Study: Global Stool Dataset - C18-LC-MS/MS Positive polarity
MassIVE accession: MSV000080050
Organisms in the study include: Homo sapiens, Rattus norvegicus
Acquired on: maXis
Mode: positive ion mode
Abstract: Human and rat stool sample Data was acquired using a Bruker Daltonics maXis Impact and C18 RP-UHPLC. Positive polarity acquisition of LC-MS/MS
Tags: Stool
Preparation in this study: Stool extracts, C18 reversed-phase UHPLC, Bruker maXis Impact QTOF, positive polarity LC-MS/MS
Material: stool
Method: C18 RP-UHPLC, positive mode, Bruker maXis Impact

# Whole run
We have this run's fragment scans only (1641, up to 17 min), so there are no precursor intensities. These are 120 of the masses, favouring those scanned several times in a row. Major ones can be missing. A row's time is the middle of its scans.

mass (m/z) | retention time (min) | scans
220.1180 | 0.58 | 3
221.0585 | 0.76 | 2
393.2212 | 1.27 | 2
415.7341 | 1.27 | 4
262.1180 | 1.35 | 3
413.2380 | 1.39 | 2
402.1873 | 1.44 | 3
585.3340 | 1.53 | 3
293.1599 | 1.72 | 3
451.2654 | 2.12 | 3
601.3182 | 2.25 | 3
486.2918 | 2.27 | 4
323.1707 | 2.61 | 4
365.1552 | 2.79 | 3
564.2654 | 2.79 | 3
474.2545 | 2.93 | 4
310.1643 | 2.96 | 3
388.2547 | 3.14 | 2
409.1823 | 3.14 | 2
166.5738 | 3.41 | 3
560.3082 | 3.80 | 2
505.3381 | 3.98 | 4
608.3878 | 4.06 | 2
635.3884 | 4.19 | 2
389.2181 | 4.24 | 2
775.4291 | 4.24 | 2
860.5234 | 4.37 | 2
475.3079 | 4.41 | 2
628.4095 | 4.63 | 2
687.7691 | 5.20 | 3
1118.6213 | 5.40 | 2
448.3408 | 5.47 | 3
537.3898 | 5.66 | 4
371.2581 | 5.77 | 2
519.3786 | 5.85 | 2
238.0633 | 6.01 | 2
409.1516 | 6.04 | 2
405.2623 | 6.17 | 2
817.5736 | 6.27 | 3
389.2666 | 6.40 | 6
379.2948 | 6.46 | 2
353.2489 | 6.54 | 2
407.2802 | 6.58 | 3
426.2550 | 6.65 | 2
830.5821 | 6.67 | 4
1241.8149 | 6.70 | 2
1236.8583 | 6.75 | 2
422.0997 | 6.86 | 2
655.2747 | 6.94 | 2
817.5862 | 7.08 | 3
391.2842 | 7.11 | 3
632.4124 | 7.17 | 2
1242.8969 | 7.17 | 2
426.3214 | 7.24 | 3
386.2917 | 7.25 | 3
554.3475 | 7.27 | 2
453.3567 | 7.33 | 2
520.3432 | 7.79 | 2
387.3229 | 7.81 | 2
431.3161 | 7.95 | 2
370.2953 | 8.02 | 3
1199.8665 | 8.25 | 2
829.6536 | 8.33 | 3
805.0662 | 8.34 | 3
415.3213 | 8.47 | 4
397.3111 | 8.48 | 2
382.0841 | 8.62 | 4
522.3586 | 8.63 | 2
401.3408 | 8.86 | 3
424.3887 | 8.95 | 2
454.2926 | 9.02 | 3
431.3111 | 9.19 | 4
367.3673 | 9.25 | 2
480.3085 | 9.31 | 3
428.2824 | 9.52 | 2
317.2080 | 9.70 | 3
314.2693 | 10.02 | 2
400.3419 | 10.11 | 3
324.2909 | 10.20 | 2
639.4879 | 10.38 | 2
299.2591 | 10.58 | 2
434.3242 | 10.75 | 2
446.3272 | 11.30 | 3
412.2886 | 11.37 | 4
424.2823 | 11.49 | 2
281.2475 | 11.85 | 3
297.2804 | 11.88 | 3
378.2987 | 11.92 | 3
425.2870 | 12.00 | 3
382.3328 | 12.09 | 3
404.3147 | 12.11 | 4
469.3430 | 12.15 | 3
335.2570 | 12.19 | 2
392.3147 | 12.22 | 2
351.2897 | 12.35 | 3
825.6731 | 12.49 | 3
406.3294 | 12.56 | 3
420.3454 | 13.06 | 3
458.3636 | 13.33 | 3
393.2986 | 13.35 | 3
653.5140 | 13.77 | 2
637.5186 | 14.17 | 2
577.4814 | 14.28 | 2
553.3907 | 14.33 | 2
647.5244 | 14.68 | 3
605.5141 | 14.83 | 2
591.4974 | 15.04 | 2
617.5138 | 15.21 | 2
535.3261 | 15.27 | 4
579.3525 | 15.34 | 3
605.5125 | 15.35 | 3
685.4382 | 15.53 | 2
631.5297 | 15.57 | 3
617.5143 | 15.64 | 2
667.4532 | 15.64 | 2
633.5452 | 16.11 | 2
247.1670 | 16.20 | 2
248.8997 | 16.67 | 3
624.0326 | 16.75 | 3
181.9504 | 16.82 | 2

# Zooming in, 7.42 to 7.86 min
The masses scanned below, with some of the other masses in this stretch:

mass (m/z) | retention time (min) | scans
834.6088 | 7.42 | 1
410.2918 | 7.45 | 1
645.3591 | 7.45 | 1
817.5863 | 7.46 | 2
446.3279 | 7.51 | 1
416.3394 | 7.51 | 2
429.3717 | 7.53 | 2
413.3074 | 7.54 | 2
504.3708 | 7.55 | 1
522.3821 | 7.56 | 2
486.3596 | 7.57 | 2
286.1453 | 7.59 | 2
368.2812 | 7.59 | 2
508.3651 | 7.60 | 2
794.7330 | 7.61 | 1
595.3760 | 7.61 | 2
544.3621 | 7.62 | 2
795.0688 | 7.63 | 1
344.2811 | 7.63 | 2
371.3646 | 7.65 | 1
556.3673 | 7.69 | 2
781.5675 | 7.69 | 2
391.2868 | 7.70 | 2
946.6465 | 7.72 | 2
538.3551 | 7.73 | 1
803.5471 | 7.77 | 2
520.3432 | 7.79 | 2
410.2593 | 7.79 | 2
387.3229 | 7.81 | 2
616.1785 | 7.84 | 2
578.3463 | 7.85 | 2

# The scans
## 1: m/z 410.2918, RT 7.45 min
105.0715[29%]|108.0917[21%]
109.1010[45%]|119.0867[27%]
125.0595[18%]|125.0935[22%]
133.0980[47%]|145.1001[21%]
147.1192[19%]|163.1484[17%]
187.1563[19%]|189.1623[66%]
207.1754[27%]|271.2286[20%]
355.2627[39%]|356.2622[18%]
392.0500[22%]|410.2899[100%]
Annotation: Tentative composition C23H40NO5+. A better scan would help confirm this.
Assigned peaks: m/z 109.1010 C8H13+; m/z 119.0867 C9H11+; m/z 125.0595 C7H9O2+; m/z 145.1001 C11H13+; m/z 163.1484 C12H19+; m/z 189.1623 C14H21+; m/z 207.1754 C14H23O+; m/z 410.2899 C23H40NO5+ (precursor)

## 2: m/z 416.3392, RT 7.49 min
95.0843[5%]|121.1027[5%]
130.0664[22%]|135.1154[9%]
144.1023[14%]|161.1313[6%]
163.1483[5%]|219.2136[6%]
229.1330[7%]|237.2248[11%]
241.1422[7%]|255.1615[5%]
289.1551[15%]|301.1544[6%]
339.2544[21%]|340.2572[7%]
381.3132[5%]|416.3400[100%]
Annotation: Fragments with one fitting formula: 163.1483 C12H19+.

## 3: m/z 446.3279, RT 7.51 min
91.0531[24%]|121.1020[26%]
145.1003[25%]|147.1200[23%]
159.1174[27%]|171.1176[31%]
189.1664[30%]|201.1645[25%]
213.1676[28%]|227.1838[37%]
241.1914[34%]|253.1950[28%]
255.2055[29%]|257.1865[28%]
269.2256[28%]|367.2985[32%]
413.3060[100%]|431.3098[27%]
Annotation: Tentative composition C27H44NO4+. Much of the strong signal is not assigned to this ion.

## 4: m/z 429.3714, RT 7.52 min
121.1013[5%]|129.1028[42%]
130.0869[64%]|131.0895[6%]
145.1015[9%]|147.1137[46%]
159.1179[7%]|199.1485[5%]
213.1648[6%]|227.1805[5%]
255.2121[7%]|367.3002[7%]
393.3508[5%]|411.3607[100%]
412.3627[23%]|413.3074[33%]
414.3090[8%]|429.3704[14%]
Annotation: Likely formula C24H48N2O4 ([M+H]+, ion C24H49N2O4+). Class: Carboxylic acids and derivatives.
Assigned peaks: m/z 121.1013 C9H13+; m/z 129.1028 C6H13N2O+; m/z 130.0869 C6H12NO2+; m/z 145.1015 C11H13+; m/z 147.1137 C6H15N2O2+; m/z 159.1179 C12H15+; m/z 199.1485 C15H19+; m/z 213.1648 C16H21+; m/z 227.1805 C17H23+; m/z 411.3607 C24H47N2O3+ loss of H2O; m/z 429.3704 C24H49N2O4+ (precursor)
Ranked candidates for C24H48N2O4 [M+H]+: 6-amino-2-(12-hydroxyoctadecanoylamino)hexanoic acid, CCCCCCC(O)CCCCCCCCCCC(=O)NC(CCCCN)C(=O)O (0.18); CCCCCCCCCCCCCCCC(O)CC(=O)NC(CCCCN)C(=O)O (in silico) (0.16); not listed (0.66)

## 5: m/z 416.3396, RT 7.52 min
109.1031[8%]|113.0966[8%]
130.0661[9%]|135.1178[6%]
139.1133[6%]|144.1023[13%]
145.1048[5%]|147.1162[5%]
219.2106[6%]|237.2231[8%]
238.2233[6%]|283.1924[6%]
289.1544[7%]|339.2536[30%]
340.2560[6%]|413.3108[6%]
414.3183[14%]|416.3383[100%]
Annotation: Fragments with one fitting formula: 135.1178 C10H15+. Tentative formulas, best first: C23H46NO5+ 0.21.

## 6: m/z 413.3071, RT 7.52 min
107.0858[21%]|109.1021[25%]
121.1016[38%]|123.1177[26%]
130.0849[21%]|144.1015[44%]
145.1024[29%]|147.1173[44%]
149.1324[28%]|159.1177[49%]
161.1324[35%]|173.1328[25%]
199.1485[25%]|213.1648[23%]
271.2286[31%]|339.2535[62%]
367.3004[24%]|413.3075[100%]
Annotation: Tentative composition C27H41O3+.
Assigned peaks: m/z 107.0858 C8H11+; m/z 109.1021 C8H13+; m/z 121.1016 C9H13+; m/z 123.1177 C9H15+; m/z 145.1024 C11H13+; m/z 147.1173 C11H15+; m/z 149.1324 C11H17+; m/z 159.1177 C12H15+; m/z 161.1324 C12H17+; m/z 173.1328 C13H17+; m/z 199.1485 C15H19+; m/z 213.1648 C16H21+; m/z 271.2286 C16H31O3+; m/z 367.3004 C26H39O+ loss of CH2O2; m/z 413.3075 C27H41O3+ (precursor)

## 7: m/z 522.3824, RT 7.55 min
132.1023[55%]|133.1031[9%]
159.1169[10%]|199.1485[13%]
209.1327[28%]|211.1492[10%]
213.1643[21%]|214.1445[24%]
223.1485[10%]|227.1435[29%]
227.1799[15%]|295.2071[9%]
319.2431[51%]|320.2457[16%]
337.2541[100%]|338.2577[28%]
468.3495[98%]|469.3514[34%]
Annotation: The ion is C30H52NO6+. Class: Steroids and steroid derivatives.
Assigned peaks: m/z 132.1023 C6H14NO2+; m/z 159.1169 C12H15+; m/z 199.1485 C15H19+; m/z 209.1327 C16H17+; m/z 211.1492 C16H19+; m/z 213.1643 C16H21+; m/z 214.1445 C11H20NO3+; m/z 223.1485 C17H19+; m/z 227.1435 C16H19O+; m/z 227.1799 C17H23+; m/z 468.3495 C30H46NO3+ loss of 3 H2O

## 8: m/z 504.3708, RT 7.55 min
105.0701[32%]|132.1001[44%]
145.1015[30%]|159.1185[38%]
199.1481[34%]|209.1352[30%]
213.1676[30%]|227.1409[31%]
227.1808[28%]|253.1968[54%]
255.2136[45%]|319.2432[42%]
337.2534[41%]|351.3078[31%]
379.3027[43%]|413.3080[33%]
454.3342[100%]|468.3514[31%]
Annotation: Tentative composition C30H50NO5+. Class: Steroids and steroid derivatives.
Assigned peaks: m/z 105.0701 C8H9+; m/z 145.1015 C11H13+; m/z 199.1481 C15H19+; m/z 227.1409 C16H19O+; m/z 227.1808 C17H23+; m/z 253.1968 C19H25+; m/z 454.3342 C29H44NO3+

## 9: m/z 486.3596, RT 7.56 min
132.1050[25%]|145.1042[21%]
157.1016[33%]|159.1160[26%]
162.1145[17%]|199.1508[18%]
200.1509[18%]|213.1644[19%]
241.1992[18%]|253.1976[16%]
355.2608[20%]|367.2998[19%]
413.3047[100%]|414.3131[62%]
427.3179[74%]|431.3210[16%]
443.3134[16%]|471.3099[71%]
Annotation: Tentative composition C30H48NO4+. Another ion of the same compound would help confirm this.
Assigned peaks: m/z 157.1016 C12H13+; m/z 159.1160 C12H15+; m/z 213.1644 C16H21+; m/z 355.2608 C24H35O2+; m/z 367.2998 C26H39O+; m/z 413.3047 C27H41O3+ loss of C3H7NO; m/z 414.3131 C30H40N+; m/z 427.3179 C28H43O3+ loss of C2H5NO; m/z 443.3134 C28H43O4+ loss of C2H5N

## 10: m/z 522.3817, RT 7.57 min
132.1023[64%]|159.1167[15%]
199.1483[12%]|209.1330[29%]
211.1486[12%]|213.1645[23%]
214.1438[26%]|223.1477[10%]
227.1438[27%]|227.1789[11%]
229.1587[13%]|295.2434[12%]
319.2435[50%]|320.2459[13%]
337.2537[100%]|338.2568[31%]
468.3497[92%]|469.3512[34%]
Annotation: The ion is C30H52NO6+.
Assigned peaks: m/z 132.1023 C6H14NO2+; m/z 159.1167 C12H15+; m/z 199.1483 C15H19+; m/z 209.1330 C16H17+; m/z 211.1486 C16H19+; m/z 213.1645 C16H21+; m/z 214.1438 C11H20NO3+; m/z 223.1477 C17H19+; m/z 227.1438 C16H19O+; m/z 227.1789 C17H23+; m/z 229.1587 C16H21O+; m/z 468.3497 C30H46NO3+ loss of 3 H2O

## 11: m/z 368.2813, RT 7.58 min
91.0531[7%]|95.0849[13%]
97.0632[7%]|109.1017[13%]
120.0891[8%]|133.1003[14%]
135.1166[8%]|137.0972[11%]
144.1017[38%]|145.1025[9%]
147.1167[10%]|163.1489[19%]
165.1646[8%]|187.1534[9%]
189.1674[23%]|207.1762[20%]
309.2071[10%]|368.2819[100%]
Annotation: Tentative composition C21H38NO4+.
Assigned peaks: m/z 91.0531 C7H7+; m/z 95.0849 C7H11+; m/z 97.0632 C6H9O+; m/z 109.1017 C8H13+; m/z 133.1003 C10H13+; m/z 135.1166 C10H15+; m/z 137.0972 C9H13O+; m/z 144.1017 C7H14NO2+; m/z 147.1167 C11H15+; m/z 163.1489 C12H19+; m/z 165.1646 C12H21+; m/z 309.2071 C18H29O4+ loss of C3H9N; m/z 368.2819 C21H38NO4+ (precursor)

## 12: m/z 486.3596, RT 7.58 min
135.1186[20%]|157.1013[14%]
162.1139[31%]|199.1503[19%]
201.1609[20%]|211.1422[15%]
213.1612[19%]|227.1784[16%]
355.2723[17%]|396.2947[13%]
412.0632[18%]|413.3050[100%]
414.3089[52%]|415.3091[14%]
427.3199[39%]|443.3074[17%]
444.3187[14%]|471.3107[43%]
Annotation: Tentative composition C30H48NO4+. Another ion of the same compound would help confirm this.
Assigned peaks: m/z 157.1013 C12H13+; m/z 227.1784 C17H23+; m/z 413.3050 C27H41O3+ loss of C3H7NO; m/z 427.3199 C28H43O3+ loss of C2H5NO

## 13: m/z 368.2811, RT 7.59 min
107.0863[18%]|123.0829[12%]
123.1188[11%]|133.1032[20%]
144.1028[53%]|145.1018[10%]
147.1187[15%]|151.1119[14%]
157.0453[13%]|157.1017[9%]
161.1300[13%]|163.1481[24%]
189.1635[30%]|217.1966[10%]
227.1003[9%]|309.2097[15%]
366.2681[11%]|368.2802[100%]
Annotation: Tentative composition C21H38NO4+.

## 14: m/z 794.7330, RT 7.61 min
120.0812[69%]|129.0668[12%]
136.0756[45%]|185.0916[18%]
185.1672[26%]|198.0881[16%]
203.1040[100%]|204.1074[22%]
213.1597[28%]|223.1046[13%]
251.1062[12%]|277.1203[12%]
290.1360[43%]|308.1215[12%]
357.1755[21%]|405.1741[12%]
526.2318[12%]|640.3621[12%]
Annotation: Fragments with one fitting formula: 120.0812 C8H10N+. Often a marker: 120.0812 (phenylalanine immonium); isomers are possible.

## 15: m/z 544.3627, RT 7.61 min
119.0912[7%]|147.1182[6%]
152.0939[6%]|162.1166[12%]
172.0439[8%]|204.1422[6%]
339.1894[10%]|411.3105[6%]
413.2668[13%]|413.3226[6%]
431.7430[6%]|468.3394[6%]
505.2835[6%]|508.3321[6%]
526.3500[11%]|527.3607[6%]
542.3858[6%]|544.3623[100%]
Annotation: The ion is C30H51NNaO6+. A better scan would help confirm this.

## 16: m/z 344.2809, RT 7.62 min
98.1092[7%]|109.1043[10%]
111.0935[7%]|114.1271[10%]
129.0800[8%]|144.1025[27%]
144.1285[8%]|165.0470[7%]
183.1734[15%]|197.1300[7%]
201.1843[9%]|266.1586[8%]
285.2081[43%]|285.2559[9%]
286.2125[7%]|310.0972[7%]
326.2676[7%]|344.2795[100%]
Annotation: Tentative composition C19H38NO4+.

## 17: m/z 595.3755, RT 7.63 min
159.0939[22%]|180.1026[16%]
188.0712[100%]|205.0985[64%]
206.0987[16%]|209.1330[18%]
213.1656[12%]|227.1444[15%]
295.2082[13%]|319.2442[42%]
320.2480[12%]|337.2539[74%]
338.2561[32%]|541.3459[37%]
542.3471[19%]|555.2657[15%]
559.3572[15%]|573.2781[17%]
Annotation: [M+H]+ of C35H50N2O6. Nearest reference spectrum Trp-CA, OC1CC2CC(O)CCC2(C)C2CC(O)C3(C)C(C(C)CCC(=O)NC(Cc4c[nH]c5ccccc45)C(=O)O)CCC3C12; the fit is partial, so an isomer is as likely.
Assigned peaks: m/z 188.0712 C11H10NO2+; m/z 205.0985 C11H13N2O2+; m/z 209.1330 C16H17+; m/z 227.1444 C16H19O+; m/z 319.2442 C24H31+; m/z 337.2539 C24H33O+; m/z 541.3459 C35H45N2O3+ loss of 3 H2O; m/z 542.3471 C32H48NO6+ loss of C3H3N; m/z 559.3572 C35H47N2O4+ loss of 2 H2O

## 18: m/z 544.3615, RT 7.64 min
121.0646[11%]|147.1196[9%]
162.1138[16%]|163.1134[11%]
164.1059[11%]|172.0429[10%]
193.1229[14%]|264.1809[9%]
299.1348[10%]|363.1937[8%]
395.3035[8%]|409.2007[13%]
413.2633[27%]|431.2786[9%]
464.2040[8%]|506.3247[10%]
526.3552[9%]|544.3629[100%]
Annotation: [M+Na]+ of C30H51NO6; a weak lead is Leucocholic acid, CC(C)CC(NC(=O)CCC(C)C1CCC2C3C(O)CC4CC(O)CCC4(C)C3CC(O)C12C)C(=O)O or something close to it. Class: Steroids and steroid derivatives. A better scan would help confirm this.
Assigned peaks: m/z 121.0646 C8H9O+; m/z 164.1059 C10H14NO+; m/z 193.1229 C12H17O2+; m/z 264.1809 C12H26NO5+; m/z 413.2633 C24H38NaO4+; m/z 544.3629 C30H51NNaO6+ (precursor)
Ranked candidates for C30H51NO6 [M+Na]+: Leucocholic acid, CC(C)CC(NC(=O)CCC(C)C1CCC2C3C(O)CC4CC(O)CCC4(C)C3CC(O)C12C)C(=O)O (0.24); Ile-CA, CCC(C)C(NC(=O)CCC(C)C1CCC2C3C(O)CC4CC(O)CCC4(C)C3CC(O)C12C)C(=O)O (0.05); CC(CCC(=O)NCCCCCC(=O)O)C1CCC2C3C(O)CC4CC(O)CCC4(C)C3CC(O)C12C (0.03); CCC(C)C(NC(=O)CCC(C)C1CCC2C3CC(O)C4CC(O)CCC4(C)C3CC(O)C12C)C(=O)O (0.03); not listed (0.65)

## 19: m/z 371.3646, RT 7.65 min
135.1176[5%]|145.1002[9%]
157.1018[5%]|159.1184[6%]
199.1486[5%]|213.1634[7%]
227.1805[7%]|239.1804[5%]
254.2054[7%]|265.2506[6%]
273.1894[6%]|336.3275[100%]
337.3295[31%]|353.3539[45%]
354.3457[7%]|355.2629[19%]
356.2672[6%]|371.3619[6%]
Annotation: Tentative composition C22H47N2O2+.
Assigned peaks: m/z 135.1176 C10H15+; m/z 145.1002 C11H13+; m/z 336.3275 C22H42NO+ loss of H2O + NH3; m/z 353.3539 C22H45N2O+ loss of H2O; m/z 371.3619 C22H47N2O2+ (precursor)

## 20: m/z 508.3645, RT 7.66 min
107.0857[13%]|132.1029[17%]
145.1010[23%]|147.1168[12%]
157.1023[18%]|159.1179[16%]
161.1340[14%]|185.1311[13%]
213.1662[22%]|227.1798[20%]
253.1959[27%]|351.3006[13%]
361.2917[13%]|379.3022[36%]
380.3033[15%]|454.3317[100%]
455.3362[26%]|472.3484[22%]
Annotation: Likely formula C29H49NO6 ([M+H]+, ion C29H50NO6+). Class: Steroids and steroid derivatives.
Assigned peaks: m/z 107.0857 C8H11+; m/z 132.1029 C6H14NO2+; m/z 145.1010 C11H13+; m/z 147.1168 C11H15+; m/z 157.1023 C12H13+; m/z 159.1179 C12H15+; m/z 185.1311 C14H17+; m/z 227.1798 C17H23+; m/z 253.1959 C19H25+; m/z 454.3317 C29H44NO3+ loss of 3 H2O
Ranked candidates for C29H49NO6 [M+H]+: CC(CCCC(C)C1CCC2C3C(O)CC4CC(O)CCC4(C)C3CC(O)C12C)C(=O)NCC(=O)O (in silico) (0.16); not listed (0.84)

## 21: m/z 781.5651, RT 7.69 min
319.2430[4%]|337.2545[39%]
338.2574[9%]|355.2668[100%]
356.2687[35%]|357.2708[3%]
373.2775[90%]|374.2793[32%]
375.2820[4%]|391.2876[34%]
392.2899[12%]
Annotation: The ion is C48H77O8+. Much of the strong signal is not assigned to this ion.

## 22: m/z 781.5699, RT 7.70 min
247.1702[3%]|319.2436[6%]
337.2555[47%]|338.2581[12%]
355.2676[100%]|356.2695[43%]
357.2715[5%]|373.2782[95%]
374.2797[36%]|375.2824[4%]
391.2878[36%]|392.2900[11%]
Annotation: The ion is C48H77O8+. Much of the strong signal is not assigned to this ion.

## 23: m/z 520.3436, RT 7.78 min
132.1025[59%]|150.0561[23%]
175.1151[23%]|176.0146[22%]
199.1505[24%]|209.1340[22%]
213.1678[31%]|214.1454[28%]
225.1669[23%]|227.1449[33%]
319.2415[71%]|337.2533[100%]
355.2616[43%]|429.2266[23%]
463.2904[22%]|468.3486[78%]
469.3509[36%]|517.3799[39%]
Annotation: Tentative composition C33H46NO4+.

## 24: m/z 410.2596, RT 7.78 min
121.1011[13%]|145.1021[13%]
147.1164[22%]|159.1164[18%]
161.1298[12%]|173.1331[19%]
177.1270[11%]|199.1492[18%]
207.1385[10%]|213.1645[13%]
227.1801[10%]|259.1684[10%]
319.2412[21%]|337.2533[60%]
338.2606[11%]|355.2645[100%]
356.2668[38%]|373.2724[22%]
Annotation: Fragments with one fitting formula: 173.1331 C13H17+, 145.1021 C11H13+, 121.1011 C9H13+.

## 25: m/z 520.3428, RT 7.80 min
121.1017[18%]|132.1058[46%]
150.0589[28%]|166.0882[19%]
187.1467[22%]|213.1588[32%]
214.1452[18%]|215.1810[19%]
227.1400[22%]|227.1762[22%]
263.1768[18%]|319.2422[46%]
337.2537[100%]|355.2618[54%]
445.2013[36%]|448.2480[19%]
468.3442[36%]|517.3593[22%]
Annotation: Tentative composition C33H46NO4+.

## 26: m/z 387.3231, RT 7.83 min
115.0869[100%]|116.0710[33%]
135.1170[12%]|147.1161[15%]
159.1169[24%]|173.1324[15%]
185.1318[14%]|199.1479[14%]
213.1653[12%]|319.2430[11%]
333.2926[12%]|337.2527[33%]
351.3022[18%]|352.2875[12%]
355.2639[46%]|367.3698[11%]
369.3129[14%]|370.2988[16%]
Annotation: The ion is C26H43O2+. A better scan would help confirm this. Much of the strong signal is not assigned to this ion.

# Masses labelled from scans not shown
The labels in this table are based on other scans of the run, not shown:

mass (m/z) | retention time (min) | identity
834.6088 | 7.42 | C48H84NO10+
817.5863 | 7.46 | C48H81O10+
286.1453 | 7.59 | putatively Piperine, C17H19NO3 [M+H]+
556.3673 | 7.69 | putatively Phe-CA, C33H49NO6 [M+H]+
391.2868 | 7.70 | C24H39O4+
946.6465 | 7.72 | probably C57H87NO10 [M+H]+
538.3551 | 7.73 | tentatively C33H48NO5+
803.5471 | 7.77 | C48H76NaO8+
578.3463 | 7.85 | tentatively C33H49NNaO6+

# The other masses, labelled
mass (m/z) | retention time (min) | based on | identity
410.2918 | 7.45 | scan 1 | tentatively C23H40NO5+
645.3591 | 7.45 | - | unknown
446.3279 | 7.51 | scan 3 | tentatively C27H44NO4+ (the spectrum may be mixed)
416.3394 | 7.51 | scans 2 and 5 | unknown
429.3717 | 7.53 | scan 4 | probably C24H48N2O4 [M+H]+
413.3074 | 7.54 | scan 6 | tentatively C27H41O3+
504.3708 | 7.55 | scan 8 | tentatively C30H50NO5+
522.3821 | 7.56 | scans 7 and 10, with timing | probably [M+H]+ of the molecule that gives 544.3621 (tentatively Leucocholic acid or an isomer)
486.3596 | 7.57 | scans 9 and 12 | tentatively C30H48NO4+
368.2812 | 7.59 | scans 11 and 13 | tentatively C21H38NO4+
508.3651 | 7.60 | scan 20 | probably C29H49NO6 [M+H]+
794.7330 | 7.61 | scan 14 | unknown
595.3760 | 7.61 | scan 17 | tentatively Trp-CA or an isomer, C35H50N2O6 [M+H]+
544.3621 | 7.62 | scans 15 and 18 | tentatively Leucocholic acid or an isomer, C30H51NO6 [M+Na]+
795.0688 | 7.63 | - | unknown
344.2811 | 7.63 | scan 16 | tentatively C19H38NO4+
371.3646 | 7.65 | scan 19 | tentatively C22H47N2O2+
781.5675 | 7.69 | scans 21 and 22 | probably C48H77O8+ (the spectrum may be mixed)
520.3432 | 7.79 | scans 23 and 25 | tentatively C33H46NO4+
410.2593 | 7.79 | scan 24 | unknown
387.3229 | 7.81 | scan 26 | probably C26H43O2+ (the spectrum may be mixed)
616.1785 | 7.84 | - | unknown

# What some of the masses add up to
- At 7.62 min, 2 masses probably come from one molecule, tentatively Leucocholic acid or an isomer (C30H51NO6): 544.3621 [M+Na]+ and 522.3821 [M+H]+.